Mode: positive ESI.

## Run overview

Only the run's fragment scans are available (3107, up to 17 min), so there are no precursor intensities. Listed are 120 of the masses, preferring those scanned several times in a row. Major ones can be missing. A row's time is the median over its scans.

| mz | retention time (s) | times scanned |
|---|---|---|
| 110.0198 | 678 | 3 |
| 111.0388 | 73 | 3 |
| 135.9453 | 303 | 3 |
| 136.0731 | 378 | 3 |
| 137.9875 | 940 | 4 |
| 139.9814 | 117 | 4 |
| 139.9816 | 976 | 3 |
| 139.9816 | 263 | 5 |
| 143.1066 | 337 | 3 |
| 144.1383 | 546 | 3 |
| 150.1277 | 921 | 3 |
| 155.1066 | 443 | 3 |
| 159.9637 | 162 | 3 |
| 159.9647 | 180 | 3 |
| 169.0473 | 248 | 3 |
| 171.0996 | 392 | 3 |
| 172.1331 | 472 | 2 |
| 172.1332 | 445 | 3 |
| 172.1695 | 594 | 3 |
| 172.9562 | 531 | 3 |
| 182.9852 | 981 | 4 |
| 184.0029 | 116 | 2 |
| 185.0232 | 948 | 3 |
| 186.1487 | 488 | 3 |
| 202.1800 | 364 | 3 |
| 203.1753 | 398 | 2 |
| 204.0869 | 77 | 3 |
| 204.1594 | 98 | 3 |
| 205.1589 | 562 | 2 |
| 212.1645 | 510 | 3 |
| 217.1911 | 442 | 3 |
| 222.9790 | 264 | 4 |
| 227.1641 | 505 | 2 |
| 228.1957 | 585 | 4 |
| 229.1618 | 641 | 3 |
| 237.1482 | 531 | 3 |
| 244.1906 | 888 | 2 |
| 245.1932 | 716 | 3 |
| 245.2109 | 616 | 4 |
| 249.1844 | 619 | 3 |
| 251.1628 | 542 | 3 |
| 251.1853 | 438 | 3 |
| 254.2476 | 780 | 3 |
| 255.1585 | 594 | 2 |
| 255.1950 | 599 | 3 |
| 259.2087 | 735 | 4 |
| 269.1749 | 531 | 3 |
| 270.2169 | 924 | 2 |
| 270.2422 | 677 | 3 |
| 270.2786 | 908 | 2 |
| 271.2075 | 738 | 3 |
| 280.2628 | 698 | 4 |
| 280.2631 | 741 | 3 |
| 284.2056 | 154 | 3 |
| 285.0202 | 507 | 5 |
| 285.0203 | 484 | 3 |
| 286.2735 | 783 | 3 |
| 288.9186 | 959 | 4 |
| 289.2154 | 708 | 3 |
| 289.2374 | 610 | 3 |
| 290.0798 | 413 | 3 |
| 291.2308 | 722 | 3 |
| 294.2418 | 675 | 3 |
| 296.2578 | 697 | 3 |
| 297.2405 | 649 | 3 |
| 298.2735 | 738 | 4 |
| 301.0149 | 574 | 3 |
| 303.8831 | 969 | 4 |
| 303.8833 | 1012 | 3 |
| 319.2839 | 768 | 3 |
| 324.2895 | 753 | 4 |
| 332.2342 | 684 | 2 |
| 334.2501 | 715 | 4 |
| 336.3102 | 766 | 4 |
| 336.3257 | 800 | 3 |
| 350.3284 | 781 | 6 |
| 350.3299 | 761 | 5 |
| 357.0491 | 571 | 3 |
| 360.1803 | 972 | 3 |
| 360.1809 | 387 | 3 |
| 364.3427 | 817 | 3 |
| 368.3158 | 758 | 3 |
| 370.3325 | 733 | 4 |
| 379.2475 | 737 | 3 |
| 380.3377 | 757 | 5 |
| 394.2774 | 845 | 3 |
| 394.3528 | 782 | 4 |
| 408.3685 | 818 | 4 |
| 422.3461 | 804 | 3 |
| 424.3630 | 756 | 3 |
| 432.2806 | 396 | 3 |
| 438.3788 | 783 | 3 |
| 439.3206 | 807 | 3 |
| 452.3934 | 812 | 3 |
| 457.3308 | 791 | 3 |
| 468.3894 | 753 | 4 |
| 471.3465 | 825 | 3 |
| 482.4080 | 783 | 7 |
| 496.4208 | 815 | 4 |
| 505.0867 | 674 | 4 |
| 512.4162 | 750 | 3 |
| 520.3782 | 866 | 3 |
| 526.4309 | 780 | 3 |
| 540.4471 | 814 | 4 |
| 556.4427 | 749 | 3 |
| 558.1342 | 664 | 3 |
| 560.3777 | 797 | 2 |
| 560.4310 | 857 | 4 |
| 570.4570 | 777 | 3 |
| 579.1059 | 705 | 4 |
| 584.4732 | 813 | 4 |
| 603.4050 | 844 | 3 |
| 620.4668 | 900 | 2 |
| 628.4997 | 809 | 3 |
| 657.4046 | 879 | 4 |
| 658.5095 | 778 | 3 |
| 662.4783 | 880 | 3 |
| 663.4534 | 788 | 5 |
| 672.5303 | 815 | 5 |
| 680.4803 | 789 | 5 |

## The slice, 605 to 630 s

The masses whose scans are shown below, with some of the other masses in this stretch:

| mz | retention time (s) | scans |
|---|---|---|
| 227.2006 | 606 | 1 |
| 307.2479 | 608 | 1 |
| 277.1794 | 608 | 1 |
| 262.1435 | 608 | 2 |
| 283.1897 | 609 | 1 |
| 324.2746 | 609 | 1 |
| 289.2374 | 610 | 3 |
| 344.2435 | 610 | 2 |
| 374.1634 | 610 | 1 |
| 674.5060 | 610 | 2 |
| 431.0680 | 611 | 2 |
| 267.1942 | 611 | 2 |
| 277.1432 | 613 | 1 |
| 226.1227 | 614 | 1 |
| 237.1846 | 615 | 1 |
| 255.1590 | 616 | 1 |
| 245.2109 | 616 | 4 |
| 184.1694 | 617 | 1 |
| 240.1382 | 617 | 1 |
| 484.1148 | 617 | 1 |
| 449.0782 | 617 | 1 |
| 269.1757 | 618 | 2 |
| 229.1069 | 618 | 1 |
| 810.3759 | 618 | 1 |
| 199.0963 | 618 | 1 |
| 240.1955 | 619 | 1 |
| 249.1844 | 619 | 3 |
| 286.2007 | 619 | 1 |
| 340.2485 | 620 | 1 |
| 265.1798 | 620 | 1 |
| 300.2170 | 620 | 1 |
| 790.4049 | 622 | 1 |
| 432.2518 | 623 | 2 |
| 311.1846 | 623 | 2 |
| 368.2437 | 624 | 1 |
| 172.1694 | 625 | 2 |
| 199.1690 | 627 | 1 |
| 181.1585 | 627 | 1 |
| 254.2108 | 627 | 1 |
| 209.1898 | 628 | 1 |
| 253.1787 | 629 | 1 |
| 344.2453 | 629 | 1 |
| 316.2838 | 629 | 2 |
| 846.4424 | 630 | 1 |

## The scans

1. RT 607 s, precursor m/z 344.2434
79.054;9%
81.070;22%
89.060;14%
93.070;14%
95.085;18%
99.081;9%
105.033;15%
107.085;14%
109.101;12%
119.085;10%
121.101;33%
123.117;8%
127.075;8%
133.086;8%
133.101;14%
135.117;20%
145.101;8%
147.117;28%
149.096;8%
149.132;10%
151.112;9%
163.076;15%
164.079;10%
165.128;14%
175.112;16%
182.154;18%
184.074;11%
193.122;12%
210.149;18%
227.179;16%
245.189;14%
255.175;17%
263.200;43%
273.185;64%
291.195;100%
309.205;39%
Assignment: C18H34NO5+; most likely C18H30O5 as [M+NH4]+. No structure assigned. (p = 0.94).
Peaks: 309.205 C18H29O4+ | 291.195 C18H27O3+ | 273.185 C18H25O2+ | 263.200 C17H27O2+ | 255.175 C18H23O+ | 245.189 C17H25O+ | 227.179 C17H23+ | 210.149 C12H20NO2+ | 182.154 C11H20NO+ | 175.112 C12H15O+ | 165.128 C11H17O+ | 163.076 C10H11O2+ | 151.112 C10H15O+ | 149.132 C11H17+ | 149.096 C10H13O+ | 147.117 C11H15+ | 145.101 C11H13+ | 135.117 C10H15+ | 133.101 C10H13+ | 127.075 C7H11O2+ | 123.117 C9H15+ | 121.101 C9H13+ | 119.085 C9H11+ | 109.101 C8H13+ | 107.085 C8H11+ | 105.033 C7H5O+ | 99.081 C6H11O+ | 95.085 C7H11+ | 93.070 C7H9+ | 81.070 C6H9+ | 79.054 C6H7+

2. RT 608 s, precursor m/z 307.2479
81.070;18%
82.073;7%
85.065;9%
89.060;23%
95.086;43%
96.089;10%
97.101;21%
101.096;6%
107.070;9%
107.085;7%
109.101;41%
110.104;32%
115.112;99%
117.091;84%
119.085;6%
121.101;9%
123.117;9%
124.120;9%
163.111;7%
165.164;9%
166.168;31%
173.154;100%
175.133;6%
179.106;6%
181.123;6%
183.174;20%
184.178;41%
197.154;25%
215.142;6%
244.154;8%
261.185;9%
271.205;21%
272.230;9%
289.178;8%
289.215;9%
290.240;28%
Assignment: C16H35O5+; most likely C16H34O5 as [M+H]+. No structure assigned. (p = 0.92).
Peaks: 175.133 C9H19O3+ | 173.154 C10H21O2+ | 165.164 C12H21+ | 163.111 C11H15O+ | 123.117 C9H15+ | 121.101 C9H13+ | 119.085 C9H11+ | 117.091 C6H13O2+ | 115.112 C7H15O+ | 109.101 C8H13+ | 107.085 C8H11+ | 107.070 C4H11O3+ | 101.096 C6H13O+ | 97.101 C7H13+ | 95.086 C7H11+ | 89.060 C4H9O2+ | 85.065 C5H9O+ | 81.070 C6H9+

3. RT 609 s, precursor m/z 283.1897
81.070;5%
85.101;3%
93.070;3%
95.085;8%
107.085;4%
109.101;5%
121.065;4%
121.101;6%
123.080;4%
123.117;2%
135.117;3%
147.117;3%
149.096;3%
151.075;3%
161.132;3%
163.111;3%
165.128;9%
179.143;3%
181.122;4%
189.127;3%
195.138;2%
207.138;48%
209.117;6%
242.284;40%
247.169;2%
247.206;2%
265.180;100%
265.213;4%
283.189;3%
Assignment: C16H27O4+; most likely C16H26O4 as [M+H]+. No structure assigned. (p = 0.87).
Peaks: 283.189 precursor | 265.180 C16H25O3+ | 209.117 C12H17O3+ | 207.138 C13H19O2+ | 181.122 C11H17O2+ | 165.128 C11H17O+ | 123.080 C8H11O+ | 121.101 C9H13+ | 109.101 C8H13+ | 107.085 C8H11+ | 95.085 C7H11+ | 81.070 C6H9+
Structure candidates for C16H26O4 [M+H]+, most likely first: CC1CCC2C(C)C(C)OC3OC4(C)CCC1C32OO4, p=0.33 | CCC1COC2OC3(C)CCC4C(C)CCC1C24OO3, p=0.06 | CC1CCC2C(C)C(O)OC3CC4(C)CCC1C32OO4, p=0.06 | other, p=0.55

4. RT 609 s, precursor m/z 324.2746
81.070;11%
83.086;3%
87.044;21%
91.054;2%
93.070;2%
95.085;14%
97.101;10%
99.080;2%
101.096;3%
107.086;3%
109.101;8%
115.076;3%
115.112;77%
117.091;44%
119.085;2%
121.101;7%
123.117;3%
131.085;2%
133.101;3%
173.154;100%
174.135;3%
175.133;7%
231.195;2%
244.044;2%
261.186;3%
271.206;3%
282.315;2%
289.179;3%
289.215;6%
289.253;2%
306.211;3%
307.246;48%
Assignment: Elutes with scan 2, and together they fit one molecule, C16H34O5, as [M+H]+ there and [M+NH4]+ here. That would make the ion C16H38NO5+.
Peaks: 307.246 C16H35O5+ | 175.133 C9H19O3+ | 173.154 C10H21O2+ | 121.101 C9H13+ | 117.091 C6H13O2+ | 115.112 C7H15O+ | 109.101 C8H13+ | 97.101 C7H13+ | 95.085 C7H11+ | 87.044 C4H7O2+ | 81.070 C6H9+
Structure candidates for C16H34O5 [M+NH4]+, most likely first: CCCCOCC(C)OCC(C)OCC(C)OCC(C)O, p=0.45 | 3-[3-[3-(3-butoxypropoxy)propoxy]propoxy]propan-1-ol, CCCCOCCCOCCCOCCCOCCCO, p=0.16 | 2-[2-[2-(2-butoxypropoxy)propoxy]propoxy]propan-1-ol, CCCCOC(C)COC(C)COC(C)COC(C)CO, p=0.04 | other, p=0.35

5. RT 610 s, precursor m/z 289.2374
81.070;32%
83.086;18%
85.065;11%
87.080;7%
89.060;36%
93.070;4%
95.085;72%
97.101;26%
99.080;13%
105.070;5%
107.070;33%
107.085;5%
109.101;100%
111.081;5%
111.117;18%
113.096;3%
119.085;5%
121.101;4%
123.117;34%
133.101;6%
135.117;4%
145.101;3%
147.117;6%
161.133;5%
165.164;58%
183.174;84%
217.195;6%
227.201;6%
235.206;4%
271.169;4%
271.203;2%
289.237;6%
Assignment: Elutes with scan 2, and the two masses fit one molecule, C16H34O5, as [M+H]+ there and [M+H-H2O]+ here. So this ion is probably C16H33O4+.
Peaks: 289.237 precursor | 235.206 C16H27O+ | 227.201 C14H27O2+ | 217.195 C16H25+ | 183.174 C12H23O+ | 147.117 C11H15+ | 133.101 C10H13+ | 123.117 C9H15+ | 121.101 C9H13+ | 119.085 C9H11+ | 111.117 C8H15+ | 111.081 C7H11O+ | 109.101 C8H13+ | 107.085 C8H11+ | 107.070 C4H11O3+ | 105.070 C8H9+ | 99.080 C6H11O+ | 97.101 C7H13+ | 95.085 C7H11+ | 87.080 C5H11O+ | 85.065 C5H9O+ | 83.086 C6H11+ | 81.070 C6H9+

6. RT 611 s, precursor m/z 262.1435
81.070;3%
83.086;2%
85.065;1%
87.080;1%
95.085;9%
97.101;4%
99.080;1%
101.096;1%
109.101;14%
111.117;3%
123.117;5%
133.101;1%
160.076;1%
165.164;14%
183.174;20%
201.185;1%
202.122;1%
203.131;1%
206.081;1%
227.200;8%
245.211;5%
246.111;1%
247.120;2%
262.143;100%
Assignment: Ion formula C15H20NO3+; adduct and structure open. This scan alone may not settle the call.

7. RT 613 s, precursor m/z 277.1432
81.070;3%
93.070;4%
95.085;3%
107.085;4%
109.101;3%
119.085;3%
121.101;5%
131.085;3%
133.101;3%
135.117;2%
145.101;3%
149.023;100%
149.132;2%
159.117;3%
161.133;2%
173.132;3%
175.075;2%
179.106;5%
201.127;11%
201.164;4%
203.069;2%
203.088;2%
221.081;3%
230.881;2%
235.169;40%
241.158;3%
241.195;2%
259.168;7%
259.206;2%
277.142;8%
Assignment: Ion formula C16H21O4+; adduct and structure open. (p = 1.00).
Peaks: 277.142 precursor | 201.127 C14H17O+ | 179.106 C11H15O2+ | 149.023 C8H5O3+ | 121.101 C9H13+

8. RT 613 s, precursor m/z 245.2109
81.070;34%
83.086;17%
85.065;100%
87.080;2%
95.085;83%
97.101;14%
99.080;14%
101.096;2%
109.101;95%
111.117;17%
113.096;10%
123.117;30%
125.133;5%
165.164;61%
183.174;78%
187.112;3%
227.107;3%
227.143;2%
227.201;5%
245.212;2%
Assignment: Ion formula C14H29O3+; adduct and structure open. (p = 1.00).
Peaks: 245.212 precursor | 227.201 C14H27O2+ | 183.174 C12H23O+ | 165.164 C12H21+ | 125.133 C9H17+ | 123.117 C9H15+ | 113.096 C7H13O+ | 111.117 C8H15+ | 109.101 C8H13+ | 99.080 C6H11O+ | 97.101 C7H13+ | 95.085 C7H11+ | 85.065 C5H9O+ | 83.086 C6H11+ | 81.070 C6H9+

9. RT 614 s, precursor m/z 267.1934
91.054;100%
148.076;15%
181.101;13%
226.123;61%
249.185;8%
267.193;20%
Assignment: Ion formula C16H27O3+; adduct and structure open. (p = 1.00).
Peaks: 267.193 precursor | 249.185 C16H25O2+ | 91.054 C7H7+

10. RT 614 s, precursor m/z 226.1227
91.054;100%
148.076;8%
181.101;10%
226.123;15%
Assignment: Ion formula C15H16NO+; adduct and structure open. (p = 1.00).
Peaks: 226.123 precursor | 181.101 C14H13+ | 148.076 C9H10NO+ | 91.054 C7H7+

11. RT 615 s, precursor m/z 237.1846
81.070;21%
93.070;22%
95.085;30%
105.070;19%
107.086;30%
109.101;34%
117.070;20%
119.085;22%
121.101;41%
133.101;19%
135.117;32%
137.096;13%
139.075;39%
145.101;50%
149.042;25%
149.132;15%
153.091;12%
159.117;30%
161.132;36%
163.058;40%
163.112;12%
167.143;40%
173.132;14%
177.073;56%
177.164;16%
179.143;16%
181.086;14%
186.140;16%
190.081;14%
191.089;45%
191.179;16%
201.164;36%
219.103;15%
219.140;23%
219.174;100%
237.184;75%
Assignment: Ion formula C15H25O2+; adduct and structure open. (p = 1.00).
Peaks: 237.184 precursor | 219.174 C15H23O+ | 201.164 C15H21+ | 191.179 C14H23+ | 186.140 C14H18+• | 179.143 C12H19O+ | 177.164 C13H21+ | 173.132 C13H17+ | 167.143 C11H19O+ | 163.112 C11H15O+ | 161.132 C12H17+ | 159.117 C12H15+ | 153.091 C9H13O2+ | 149.132 C11H17+ | 139.075 C8H11O2+ | 137.096 C9H13O+ | 135.117 C10H15+ | 133.101 C10H13+ | 121.101 C9H13+ | 119.085 C9H11+ | 117.070 C9H9+ | 109.101 C8H13+ | 107.086 C8H11+ | 105.070 C8H9+ | 95.085 C7H11+ | 93.070 C7H9+ | 81.070 C6H9+

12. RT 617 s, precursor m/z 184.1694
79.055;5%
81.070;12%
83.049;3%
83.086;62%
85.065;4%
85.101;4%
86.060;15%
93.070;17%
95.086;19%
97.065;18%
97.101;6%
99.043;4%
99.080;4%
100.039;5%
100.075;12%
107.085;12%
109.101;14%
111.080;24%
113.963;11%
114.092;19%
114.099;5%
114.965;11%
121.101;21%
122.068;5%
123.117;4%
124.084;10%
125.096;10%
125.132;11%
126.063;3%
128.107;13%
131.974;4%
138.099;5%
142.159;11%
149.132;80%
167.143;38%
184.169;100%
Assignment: Ion formula C11H22NO+; adduct and structure open. (p = 1.00).
Peaks: 184.169 precursor | 167.143 C11H19O+ | 149.132 C11H17+ | 142.159 C9H20N+ | 128.107 C7H14NO+ | 125.132 C9H17+ | 125.096 C8H13O+ | 123.117 C9H15+ | 121.101 C9H13+ | 114.092 C6H12NO+ | 111.080 C7H11O+ | 109.101 C8H13+ | 107.085 C8H11+ | 100.075 C5H10NO+ | 99.080 C6H11O+ | 97.101 C7H13+ | 97.065 C6H9O+ | 95.086 C7H11+ | 93.070 C7H9+ | 86.060 C4H8NO+ | 85.101 C6H13+ | 85.065 C5H9O+ | 83.086 C6H11+ | 83.049 C5H7O+ | 81.070 C6H9+ | 79.055 C6H7+
Structure candidates for C11H23NO2 [M+H-H2O]+, most likely first: 3-hydroxyundecanamide, CCCCCCCCC(O)CC(N)=O, p=0.05 | other, p=0.95

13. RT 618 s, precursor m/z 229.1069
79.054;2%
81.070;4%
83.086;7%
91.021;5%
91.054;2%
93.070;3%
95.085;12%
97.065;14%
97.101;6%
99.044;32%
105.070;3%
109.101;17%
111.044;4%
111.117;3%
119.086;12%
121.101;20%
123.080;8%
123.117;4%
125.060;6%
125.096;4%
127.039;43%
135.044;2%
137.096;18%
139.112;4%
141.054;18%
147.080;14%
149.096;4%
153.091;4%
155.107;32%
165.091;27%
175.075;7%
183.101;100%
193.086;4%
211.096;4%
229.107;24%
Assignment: C11H17O5+; most likely C11H16O5 as [M+H]+. No structure assigned. (p = 0.94).
Peaks: 229.107 precursor | 211.096 C11H15O4+ | 183.101 C10H15O3+ | 175.075 C11H11O2+ | 165.091 C10H13O2+ | 155.107 C9H15O2+ | 153.091 C9H13O2+ | 147.080 C10H11O+ | 141.054 C7H9O3+ | 137.096 C9H13O+ | 127.039 C6H7O3+ | 125.060 C7H9O2+ | 123.117 C9H15+ | 123.080 C8H11O+ | 121.101 C9H13+ | 119.086 C9H11+ | 109.101 C8H13+ | 99.044 C5H7O2+ | 97.101 C7H13+ | 97.065 C6H9O+ | 95.085 C7H11+ | 83.086 C6H11+ | 81.070 C6H9+

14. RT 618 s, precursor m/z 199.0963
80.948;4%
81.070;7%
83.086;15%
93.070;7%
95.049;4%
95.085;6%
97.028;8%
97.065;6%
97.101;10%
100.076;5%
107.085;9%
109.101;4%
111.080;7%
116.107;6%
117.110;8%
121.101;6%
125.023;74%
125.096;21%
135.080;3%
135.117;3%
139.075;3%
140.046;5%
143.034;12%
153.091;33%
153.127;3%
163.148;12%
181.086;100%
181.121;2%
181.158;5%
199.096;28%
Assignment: Ion formula C10H15O4+; adduct and structure open. (p = 1.00).
Peaks: 199.096 precursor | 181.086 C10H13O3+ | 153.091 C9H13O2+ | 143.034 C6H7O4+ | 125.096 C8H13O+ | 125.023 C6H5O3+ | 121.101 C9H13+ | 111.080 C7H11O+ | 109.101 C8H13+ | 107.085 C8H11+ | 97.101 C7H13+ | 97.065 C6H9O+ | 97.028 C5H5O2+ | 95.085 C7H11+ | 93.070 C7H9+ | 83.086 C6H11+ | 81.070 C6H9+

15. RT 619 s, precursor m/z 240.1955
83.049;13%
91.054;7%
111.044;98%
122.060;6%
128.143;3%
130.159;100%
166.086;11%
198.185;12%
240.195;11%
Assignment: C14H26NO2+; most likely C14H25NO2 as [M+H]+. No structure assigned. (p = 0.90).
Peaks: 240.195 precursor | 198.185 C12H24NO+ | 130.159 C8H20N+ | 122.060 C7H8NO+ | 111.044 C6H7O2+ | 91.054 C7H7+ | 83.049 C5H7O+
Structure candidates for C14H25NO2 [M+H]+, most likely first: [5-[(octylamino)methyl]furan-2-yl]methanol, CCCCCCCCNCc1ccc(CO)o1, p=0.45 | [5-[(dibutylamino)methyl]furan-2-yl]methanol, CCCCN(CCCC)Cc1ccc(CO)o1, p=0.24 | [5-[[bis(2-methylpropyl)amino]methyl]furan-2-yl]methanol, CC(C)CN(Cc1ccc(CO)o1)CC(C)C, p=0.04 | other, p=0.27

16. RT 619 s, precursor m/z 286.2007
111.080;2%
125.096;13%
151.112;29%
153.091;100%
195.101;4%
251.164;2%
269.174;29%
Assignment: Ion formula C15H28NO4+; adduct and structure open. (p = 1.00).
Peaks: 269.174 C15H25O4+ | 153.091 C9H13O2+ | 151.112 C10H15O+ | 125.096 C8H13O+

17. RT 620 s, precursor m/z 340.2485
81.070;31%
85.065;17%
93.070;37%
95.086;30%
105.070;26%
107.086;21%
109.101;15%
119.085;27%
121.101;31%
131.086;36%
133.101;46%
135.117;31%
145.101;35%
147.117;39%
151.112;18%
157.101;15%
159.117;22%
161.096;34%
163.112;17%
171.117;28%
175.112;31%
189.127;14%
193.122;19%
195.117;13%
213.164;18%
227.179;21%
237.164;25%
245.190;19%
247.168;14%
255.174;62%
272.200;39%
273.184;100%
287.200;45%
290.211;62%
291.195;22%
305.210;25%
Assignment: Ion formula C19H34NO4+; adduct and structure open. (p = 0.99).
Peaks: 305.210 C19H29O3+ | 291.195 C18H27O3+ | 290.211 C18H28NO2+ | 287.200 C19H27O2+ | 273.184 C18H25O2+ | 272.200 C18H26NO+ | 255.174 C18H23O+ | 247.168 C16H23O2+ | 245.190 C17H25O+ | 237.164 C18H21+ | 227.179 C17H23+ | 213.164 C16H21+ | 193.122 C12H17O2+ | 175.112 C12H15O+ | 171.117 C13H15+ | 163.112 C11H15O+ | 161.096 C11H13O+ | 159.117 C12H15+ | 157.101 C12H13+ | 151.112 C10H15O+ | 147.117 C11H15+ | 145.101 C11H13+ | 135.117 C10H15+ | 133.101 C10H13+ | 131.086 C10H11+ | 121.101 C9H13+ | 119.085 C9H11+ | 109.101 C8H13+ | 107.086 C8H11+ | 105.070 C8H9+ | 95.086 C7H11+ | 93.070 C7H9+ | 85.065 C5H9O+ | 81.070 C6H9+

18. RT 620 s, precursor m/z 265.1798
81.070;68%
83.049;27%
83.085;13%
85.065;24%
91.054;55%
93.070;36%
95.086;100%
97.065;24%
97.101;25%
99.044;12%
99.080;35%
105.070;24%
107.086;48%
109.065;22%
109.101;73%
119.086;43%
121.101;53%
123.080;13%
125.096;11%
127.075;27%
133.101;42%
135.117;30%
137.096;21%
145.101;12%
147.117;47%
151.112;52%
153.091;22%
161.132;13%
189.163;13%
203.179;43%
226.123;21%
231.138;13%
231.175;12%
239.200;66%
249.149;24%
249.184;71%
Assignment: Ion formula C16H25O3+; adduct and structure open. This scan alone may not settle the call. (p = 0.96).
Peaks: 249.149 C15H21O3+ | 231.138 C15H19O2+ | 203.179 C15H23+ | 189.163 C14H21+ | 161.132 C12H17+ | 153.091 C9H13O2+ | 151.112 C10H15O+ | 147.117 C11H15+ | 145.101 C11H13+ | 137.096 C9H13O+ | 135.117 C10H15+ | 133.101 C10H13+ | 127.075 C7H11O2+ | 125.096 C8H13O+ | 123.080 C8H11O+ | 121.101 C9H13+ | 119.086 C9H11+ | 109.101 C8H13+ | 109.065 C7H9O+ | 107.086 C8H11+ | 105.070 C8H9+ | 99.080 C6H11O+ | 99.044 C5H7O2+ | 97.101 C7H13+ | 97.065 C6H9O+ | 95.086 C7H11+ | 93.070 C7H9+ | 91.054 C7H7+ | 85.065 C5H9O+ | 83.085 C6H11+ | 83.049 C5H7O+ | 81.070 C6H9+

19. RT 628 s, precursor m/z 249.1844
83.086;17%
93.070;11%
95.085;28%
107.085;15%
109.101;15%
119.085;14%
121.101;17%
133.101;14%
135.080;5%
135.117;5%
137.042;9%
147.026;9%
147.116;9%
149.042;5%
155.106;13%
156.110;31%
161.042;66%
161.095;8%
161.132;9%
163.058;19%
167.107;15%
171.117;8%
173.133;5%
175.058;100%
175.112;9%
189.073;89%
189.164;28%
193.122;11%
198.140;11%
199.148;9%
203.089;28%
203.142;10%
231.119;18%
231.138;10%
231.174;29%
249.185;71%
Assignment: Ion formula C16H25O2+; adduct and structure open.

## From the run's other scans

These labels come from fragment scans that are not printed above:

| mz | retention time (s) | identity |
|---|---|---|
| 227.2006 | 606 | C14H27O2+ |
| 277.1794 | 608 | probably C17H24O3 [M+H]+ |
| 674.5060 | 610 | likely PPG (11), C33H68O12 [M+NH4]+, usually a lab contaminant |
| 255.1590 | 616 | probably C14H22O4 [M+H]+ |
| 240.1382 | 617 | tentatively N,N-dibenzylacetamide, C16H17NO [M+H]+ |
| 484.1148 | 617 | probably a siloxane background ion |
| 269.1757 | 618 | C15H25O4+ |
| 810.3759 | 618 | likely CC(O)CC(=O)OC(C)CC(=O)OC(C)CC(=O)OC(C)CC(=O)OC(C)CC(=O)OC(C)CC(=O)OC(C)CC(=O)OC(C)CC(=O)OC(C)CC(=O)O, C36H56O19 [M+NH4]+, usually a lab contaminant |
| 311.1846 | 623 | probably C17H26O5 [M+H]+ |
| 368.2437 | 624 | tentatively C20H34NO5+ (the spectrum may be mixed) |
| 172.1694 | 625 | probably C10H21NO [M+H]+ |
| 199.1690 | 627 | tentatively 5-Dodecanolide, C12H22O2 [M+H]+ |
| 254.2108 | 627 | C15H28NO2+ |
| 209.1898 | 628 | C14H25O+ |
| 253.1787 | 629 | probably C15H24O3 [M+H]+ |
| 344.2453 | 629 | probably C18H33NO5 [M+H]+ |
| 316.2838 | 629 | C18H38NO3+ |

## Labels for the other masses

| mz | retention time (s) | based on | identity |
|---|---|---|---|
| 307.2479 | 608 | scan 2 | probably C16H34O5 [M+H]+ |
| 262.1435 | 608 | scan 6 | probably C15H20NO3+ |
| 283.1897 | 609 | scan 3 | probably C16H26O4 [M+H]+ |
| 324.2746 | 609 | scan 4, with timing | probably [M+NH4]+ of the molecule that gives 307.2479 (C16H34O5) |
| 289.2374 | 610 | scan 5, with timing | probably [M+H-H2O]+ of the molecule that gives 307.2479 (C16H34O5) |
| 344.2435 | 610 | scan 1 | probably C18H30O5 [M+NH4]+ |
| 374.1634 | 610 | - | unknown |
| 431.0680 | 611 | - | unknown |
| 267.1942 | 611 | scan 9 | C16H27O3+ |
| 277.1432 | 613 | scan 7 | C16H21O4+ |
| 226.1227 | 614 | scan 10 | C15H16NO+ |
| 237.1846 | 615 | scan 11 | C15H25O2+ |
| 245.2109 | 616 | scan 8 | C14H29O3+ |
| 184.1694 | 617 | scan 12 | C11H22NO+ |
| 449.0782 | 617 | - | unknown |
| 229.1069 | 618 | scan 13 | probably C11H16O5 [M+H]+ |
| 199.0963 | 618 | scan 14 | C10H15O4+ |
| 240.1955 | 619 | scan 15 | probably C14H25NO2 [M+H]+ |
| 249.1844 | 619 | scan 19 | probably C16H25O2+ |
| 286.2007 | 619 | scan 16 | C15H28NO4+ |
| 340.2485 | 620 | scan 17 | C19H34NO4+ |
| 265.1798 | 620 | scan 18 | probably C16H25O3+ |
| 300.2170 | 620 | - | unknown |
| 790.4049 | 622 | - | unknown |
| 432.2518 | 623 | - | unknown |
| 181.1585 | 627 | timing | probably [M+H-H2O]+ of the molecule that gives 199.1690 (tentatively 5-Dodecanolide) |
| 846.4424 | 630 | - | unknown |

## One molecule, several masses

- At 608 s, 3 masses probably come from one molecule, C16H34O5: 307.2479 [M+H]+, 324.2746 [M+NH4]+ and 289.2374 [M+H-H2O]+.
- At 627 s, 2 masses probably come from one molecule, tentatively 5-Dodecanolide (C12H22O2): 199.1690 [M+H]+ and 181.1585 [M+H-H2O]+.